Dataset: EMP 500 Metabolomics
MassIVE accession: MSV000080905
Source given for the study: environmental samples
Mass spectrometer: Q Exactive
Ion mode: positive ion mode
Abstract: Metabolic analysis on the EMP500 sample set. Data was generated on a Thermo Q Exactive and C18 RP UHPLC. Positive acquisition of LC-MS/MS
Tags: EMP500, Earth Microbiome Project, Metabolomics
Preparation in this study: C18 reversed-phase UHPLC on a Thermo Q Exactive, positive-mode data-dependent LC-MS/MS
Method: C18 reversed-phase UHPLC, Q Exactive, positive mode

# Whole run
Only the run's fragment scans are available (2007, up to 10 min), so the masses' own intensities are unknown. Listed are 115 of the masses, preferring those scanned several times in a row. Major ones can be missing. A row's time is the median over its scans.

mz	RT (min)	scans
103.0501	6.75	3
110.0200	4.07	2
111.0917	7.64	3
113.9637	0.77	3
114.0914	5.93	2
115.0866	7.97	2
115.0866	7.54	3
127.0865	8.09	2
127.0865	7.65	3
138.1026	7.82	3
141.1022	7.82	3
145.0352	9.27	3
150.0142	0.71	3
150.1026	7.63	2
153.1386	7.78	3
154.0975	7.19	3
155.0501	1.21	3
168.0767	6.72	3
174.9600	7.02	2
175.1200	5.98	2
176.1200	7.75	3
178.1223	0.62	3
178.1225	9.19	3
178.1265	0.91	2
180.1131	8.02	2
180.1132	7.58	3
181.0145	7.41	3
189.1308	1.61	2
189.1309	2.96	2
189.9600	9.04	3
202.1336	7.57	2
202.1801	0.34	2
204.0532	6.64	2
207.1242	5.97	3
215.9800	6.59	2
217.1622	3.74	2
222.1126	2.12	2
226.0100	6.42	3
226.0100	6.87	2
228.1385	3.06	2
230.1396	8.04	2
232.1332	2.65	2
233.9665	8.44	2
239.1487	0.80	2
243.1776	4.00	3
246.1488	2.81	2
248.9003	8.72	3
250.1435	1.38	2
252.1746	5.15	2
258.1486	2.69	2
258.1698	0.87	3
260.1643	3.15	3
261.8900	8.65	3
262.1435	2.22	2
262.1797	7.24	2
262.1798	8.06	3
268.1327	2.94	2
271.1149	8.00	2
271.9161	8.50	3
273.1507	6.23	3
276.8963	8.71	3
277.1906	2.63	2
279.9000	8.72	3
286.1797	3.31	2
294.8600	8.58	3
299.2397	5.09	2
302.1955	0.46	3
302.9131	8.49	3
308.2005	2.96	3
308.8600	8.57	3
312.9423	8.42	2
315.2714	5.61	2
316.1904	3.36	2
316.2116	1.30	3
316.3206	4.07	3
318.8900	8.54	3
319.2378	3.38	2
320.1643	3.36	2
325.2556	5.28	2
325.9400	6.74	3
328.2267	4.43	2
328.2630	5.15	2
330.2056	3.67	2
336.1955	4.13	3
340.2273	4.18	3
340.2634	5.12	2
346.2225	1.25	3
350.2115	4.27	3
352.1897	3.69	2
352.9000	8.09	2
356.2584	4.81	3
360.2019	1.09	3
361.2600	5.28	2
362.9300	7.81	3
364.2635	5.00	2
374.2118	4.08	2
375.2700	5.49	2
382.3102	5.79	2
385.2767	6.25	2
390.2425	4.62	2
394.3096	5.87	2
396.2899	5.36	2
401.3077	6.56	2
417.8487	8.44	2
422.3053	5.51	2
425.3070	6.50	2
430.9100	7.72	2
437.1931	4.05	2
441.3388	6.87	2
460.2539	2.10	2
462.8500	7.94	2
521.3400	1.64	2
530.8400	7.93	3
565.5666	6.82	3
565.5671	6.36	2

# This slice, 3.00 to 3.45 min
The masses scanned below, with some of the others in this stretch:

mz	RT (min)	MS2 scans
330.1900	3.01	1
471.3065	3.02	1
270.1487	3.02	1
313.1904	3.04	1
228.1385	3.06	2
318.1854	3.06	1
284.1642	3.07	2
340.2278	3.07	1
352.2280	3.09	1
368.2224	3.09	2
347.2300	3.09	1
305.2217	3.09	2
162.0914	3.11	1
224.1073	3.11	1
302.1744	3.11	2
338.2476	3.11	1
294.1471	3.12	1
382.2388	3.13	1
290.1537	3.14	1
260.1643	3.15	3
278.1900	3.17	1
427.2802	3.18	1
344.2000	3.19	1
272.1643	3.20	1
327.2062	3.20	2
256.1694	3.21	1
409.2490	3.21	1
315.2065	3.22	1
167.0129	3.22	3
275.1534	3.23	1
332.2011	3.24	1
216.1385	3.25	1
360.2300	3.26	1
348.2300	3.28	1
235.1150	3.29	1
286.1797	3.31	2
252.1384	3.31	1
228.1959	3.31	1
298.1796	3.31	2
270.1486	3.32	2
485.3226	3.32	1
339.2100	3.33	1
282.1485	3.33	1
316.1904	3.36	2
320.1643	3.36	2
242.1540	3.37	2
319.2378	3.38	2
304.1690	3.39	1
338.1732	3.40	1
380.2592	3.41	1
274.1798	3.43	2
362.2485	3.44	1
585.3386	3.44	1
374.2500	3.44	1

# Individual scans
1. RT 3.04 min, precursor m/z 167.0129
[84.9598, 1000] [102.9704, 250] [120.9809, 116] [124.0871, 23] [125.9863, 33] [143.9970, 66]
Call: Likely inorganic or metal-containing ion.

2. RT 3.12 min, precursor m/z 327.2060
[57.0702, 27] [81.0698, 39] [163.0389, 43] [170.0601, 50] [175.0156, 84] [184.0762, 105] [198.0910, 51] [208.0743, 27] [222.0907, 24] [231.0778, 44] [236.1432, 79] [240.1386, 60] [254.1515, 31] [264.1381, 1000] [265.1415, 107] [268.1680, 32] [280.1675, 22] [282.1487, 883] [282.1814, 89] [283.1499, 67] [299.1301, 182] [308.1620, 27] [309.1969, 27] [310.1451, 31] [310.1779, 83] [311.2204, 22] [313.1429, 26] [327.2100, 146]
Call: Mass differences fit C2H7N to 282.1487. C20H27N2O2+; most likely C20H23NO2 as [M+NH4]+. No structure assigned. This scan alone may not settle the call.

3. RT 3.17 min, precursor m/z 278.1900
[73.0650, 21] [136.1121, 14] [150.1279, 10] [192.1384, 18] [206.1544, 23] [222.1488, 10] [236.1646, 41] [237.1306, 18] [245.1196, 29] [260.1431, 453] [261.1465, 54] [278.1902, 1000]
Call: Ion formula C20H24N+; adduct and structure open. This scan alone may not settle the call.

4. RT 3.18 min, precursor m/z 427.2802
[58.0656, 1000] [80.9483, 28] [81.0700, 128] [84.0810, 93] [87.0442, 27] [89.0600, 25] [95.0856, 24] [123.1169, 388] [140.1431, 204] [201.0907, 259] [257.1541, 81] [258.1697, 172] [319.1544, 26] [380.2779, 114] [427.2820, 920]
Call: C22H39N2O6+; most likely C22H38N2O6 as [M+H]+. No structure assigned.

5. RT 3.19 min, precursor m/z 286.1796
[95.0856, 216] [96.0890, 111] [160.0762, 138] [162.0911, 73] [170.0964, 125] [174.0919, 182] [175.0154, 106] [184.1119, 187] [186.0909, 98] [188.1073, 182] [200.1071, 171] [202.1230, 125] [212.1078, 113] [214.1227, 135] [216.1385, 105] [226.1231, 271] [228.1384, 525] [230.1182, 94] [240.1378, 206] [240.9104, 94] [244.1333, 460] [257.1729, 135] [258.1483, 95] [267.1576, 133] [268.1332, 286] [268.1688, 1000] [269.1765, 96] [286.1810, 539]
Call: Best ion formula, uncertain: C18H24NO2+.

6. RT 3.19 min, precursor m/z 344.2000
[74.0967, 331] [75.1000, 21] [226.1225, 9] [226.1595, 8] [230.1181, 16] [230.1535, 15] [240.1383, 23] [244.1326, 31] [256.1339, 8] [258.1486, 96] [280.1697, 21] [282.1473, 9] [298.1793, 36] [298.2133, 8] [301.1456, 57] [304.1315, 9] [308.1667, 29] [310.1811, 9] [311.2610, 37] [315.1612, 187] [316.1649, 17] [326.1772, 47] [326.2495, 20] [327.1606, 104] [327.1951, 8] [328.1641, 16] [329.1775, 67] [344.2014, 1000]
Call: Fragments with one fitting formula: 74.0967 C4H12N+. Candidate ion formulas, none certain: C24H26NO+, score 0.50.

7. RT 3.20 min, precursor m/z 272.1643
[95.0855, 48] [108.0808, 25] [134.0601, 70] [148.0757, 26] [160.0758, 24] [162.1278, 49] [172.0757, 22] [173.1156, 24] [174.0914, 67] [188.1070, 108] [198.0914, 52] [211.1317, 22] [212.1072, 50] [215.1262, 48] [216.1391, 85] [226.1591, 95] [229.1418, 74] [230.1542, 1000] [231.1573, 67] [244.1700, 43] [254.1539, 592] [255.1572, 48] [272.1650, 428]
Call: Ion formula C17H22NO2+; adduct and structure open.

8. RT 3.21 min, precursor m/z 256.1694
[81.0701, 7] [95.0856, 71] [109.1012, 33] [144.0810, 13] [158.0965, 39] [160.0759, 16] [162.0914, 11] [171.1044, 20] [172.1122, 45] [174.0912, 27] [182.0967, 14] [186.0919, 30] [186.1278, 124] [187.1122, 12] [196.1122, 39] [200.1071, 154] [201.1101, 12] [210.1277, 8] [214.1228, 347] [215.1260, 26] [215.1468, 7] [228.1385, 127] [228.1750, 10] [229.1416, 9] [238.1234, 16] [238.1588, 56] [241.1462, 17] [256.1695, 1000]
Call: Ion formula C17H22NO+; adduct and structure open.

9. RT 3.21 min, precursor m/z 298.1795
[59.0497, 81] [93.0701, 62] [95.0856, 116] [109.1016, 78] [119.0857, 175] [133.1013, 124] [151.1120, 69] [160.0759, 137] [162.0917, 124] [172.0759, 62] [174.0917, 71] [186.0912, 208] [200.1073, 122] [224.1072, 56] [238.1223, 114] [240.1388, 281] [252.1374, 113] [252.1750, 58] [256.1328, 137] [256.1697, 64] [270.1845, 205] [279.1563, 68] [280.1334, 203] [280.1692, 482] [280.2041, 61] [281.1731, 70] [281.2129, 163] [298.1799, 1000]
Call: Fragment formulas: 280.1692 C19H22NO+, 270.1845 C18H24NO+, 240.1388 C16H18NO+, 186.0912 C12H12NO+. Ion formula C19H24NO2+; adduct and structure open.

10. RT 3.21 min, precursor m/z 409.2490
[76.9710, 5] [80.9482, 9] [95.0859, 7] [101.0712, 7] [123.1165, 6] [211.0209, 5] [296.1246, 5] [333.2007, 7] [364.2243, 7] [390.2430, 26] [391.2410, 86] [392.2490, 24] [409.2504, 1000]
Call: Ion formula C25H33N2O3+; adduct and structure open. This ion alone may not settle the call.

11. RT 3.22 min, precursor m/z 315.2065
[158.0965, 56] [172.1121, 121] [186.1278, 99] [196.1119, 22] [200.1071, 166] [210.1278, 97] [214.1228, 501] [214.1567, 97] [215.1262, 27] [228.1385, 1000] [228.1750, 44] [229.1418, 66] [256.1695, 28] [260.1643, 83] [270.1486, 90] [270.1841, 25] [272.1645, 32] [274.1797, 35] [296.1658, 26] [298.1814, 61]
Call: Ion formula C19H27N2O2+; adduct and structure open.

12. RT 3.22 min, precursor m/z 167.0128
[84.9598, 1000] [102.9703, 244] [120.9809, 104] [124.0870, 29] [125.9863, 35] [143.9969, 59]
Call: Likely inorganic or metal-containing ion.

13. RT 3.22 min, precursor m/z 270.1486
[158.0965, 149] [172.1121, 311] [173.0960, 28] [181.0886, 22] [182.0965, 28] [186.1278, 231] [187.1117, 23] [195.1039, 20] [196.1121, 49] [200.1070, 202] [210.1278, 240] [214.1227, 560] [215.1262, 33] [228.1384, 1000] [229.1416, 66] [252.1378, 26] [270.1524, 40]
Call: Ion formula C17H20NO2+; adduct and structure open.

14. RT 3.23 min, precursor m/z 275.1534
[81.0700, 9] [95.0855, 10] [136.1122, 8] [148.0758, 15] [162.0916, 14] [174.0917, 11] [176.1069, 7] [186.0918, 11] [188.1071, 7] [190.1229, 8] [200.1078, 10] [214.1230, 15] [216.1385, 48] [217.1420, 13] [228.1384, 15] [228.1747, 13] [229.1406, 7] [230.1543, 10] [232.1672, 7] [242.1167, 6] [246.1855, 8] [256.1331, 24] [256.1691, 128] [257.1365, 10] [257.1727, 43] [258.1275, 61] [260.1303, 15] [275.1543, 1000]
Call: Mass differences fit NH3 to 258.1275. Fragments with one fitting formula: 136.1122 C9H14N+, 95.0855 C7H11+, 81.0700 C6H9+.

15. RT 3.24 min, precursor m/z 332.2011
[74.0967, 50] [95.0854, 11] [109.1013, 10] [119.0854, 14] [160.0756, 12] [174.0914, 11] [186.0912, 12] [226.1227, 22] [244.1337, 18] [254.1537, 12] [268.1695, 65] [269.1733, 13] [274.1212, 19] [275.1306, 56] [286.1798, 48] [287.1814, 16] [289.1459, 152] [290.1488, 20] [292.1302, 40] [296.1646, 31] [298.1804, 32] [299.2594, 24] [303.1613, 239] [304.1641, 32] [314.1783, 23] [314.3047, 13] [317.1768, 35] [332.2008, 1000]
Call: C23H26NO+; most likely C23H25NO as [M+H]+. No structure assigned.

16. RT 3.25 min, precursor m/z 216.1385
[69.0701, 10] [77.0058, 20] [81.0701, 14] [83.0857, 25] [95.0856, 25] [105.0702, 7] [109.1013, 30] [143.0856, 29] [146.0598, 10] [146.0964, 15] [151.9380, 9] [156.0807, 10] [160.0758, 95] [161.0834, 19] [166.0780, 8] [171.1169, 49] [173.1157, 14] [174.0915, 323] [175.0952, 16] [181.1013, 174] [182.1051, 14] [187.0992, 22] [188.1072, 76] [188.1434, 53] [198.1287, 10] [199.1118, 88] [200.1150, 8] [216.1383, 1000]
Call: Ion formula C14H18NO+; adduct and structure open.

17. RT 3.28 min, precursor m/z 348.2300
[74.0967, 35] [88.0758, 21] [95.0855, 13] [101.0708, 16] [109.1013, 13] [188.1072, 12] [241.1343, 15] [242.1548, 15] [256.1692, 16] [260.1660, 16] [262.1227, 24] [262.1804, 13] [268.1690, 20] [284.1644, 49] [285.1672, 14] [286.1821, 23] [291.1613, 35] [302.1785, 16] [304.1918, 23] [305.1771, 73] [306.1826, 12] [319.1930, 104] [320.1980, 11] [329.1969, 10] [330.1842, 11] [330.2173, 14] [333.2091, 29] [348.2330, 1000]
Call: Fragments with one fitting formula: 109.1013 C8H13+, 101.0708 C4H9N2O+, 95.0855 C7H11+, 88.0758 C4H10NO+, 74.0967 C4H12N+.

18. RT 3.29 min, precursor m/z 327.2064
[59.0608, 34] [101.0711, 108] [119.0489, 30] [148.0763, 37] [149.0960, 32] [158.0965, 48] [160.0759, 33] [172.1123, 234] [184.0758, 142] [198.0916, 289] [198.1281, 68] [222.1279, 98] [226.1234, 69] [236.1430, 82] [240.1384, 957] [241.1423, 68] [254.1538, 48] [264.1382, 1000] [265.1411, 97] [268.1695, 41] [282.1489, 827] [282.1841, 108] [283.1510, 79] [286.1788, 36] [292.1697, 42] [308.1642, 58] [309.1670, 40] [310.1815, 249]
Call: Assigned product ions: 282.1489 C18H20NO2+, 264.1382 C18H18NO+, 240.1384 C16H18NO+. C20H27N2O2+; most likely C20H23NO2 as [M+NH4]+. No structure assigned.

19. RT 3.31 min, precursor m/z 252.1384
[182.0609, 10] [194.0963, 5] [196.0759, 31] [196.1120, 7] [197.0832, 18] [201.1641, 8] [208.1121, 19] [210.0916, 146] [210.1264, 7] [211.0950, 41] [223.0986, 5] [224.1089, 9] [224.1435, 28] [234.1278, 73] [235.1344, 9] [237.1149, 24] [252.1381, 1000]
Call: Ion formula C17H18NO+; adduct and structure open.

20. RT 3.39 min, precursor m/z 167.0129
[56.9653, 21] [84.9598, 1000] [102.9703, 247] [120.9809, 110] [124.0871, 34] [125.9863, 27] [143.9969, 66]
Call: Likely inorganic or metal-containing ion.

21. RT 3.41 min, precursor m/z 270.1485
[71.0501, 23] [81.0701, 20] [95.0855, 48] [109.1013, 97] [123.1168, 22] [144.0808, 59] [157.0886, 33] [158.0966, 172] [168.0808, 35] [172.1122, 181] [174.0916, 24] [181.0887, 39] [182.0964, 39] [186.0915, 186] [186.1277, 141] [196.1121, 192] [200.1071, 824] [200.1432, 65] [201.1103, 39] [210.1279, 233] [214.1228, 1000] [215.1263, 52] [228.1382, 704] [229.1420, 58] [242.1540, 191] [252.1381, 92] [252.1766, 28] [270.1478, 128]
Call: Fragments: 242.1540 C16H20NO+, 228.1382 C15H18NO+, 214.1228 C14H16NO+, 210.1279 C15H16N+, 200.1071 C13H14NO+, 196.1121 C14H14N+. Ion formula C17H20NO2+; adduct and structure open.

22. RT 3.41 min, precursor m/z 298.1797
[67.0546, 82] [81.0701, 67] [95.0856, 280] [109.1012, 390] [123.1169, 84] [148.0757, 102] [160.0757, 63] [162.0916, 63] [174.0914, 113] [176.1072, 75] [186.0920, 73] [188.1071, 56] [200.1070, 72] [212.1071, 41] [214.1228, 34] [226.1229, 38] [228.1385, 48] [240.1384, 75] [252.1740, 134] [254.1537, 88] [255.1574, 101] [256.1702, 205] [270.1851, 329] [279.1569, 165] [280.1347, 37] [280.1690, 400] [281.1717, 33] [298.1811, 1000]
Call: Peaks explained: 280.1690 C19H22NO+, 270.1851 C18H24NO+, 256.1702 C17H22NO+, 252.1740 C18H22N+, 109.1012 C8H13+, 95.0856 C7H11+. Ion formula C19H24NO2+; adduct and structure open.

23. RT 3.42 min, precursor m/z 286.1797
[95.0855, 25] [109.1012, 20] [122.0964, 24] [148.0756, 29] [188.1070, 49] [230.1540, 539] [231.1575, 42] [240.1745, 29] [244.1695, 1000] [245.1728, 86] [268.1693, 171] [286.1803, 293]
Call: Ion formula C18H24NO2+; adduct and structure open.

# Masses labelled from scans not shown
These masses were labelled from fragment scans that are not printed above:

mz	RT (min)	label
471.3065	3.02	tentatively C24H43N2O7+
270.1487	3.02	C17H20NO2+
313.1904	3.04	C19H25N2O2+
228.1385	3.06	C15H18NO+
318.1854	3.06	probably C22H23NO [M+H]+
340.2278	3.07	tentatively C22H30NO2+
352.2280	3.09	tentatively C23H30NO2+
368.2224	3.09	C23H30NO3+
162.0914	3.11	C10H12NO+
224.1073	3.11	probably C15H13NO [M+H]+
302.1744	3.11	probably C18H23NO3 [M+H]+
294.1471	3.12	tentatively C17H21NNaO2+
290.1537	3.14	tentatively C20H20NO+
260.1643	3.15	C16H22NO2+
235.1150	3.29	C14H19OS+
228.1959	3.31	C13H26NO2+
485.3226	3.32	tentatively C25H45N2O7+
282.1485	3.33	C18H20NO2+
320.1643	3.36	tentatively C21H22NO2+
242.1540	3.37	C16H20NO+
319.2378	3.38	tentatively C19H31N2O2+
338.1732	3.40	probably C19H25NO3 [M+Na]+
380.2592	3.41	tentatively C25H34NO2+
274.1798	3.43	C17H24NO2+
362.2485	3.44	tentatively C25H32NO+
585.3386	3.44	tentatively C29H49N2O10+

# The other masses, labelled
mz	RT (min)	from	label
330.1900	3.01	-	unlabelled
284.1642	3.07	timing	probably [M+H-H2O]+ of the molecule that gives 302.1744 (C18H23NO3)
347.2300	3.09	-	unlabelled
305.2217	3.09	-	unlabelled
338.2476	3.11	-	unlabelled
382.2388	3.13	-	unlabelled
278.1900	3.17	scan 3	probably C20H24N+
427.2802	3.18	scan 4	probably C22H38N2O6 [M+H]+
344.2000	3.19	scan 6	unlabelled
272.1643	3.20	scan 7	C17H22NO2+
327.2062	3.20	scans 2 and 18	probably C20H23NO2 [M+NH4]+
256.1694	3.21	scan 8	C17H22NO+
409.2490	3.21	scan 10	probably C25H33N2O3+
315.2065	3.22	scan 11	C19H27N2O2+
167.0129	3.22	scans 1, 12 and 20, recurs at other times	probably an inorganic or metal-containing ion (perhaps background, or a peak's tail)
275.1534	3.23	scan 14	unlabelled
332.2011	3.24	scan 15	probably C23H25NO [M+H]+
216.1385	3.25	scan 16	C14H18NO+
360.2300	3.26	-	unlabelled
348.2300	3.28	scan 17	unlabelled
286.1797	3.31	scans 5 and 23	tentatively C18H24NO2+
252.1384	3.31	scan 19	C17H18NO+
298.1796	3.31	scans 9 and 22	C19H24NO2+
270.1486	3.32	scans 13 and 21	C17H20NO2+
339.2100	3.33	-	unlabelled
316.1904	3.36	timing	probably [M+H]+ of the molecule that gives 338.1732 (C19H25NO3)
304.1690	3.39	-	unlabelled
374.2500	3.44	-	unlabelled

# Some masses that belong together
- At 3.11 min, 2 masses probably come from one molecule, C18H23NO3: 302.1744 [M+H]+ and 284.1642 [M+H-H2O]+.
- At 3.40 min, 2 masses probably come from one molecule, C19H25NO3: 338.1732 [M+Na]+ and 316.1904 [M+H]+.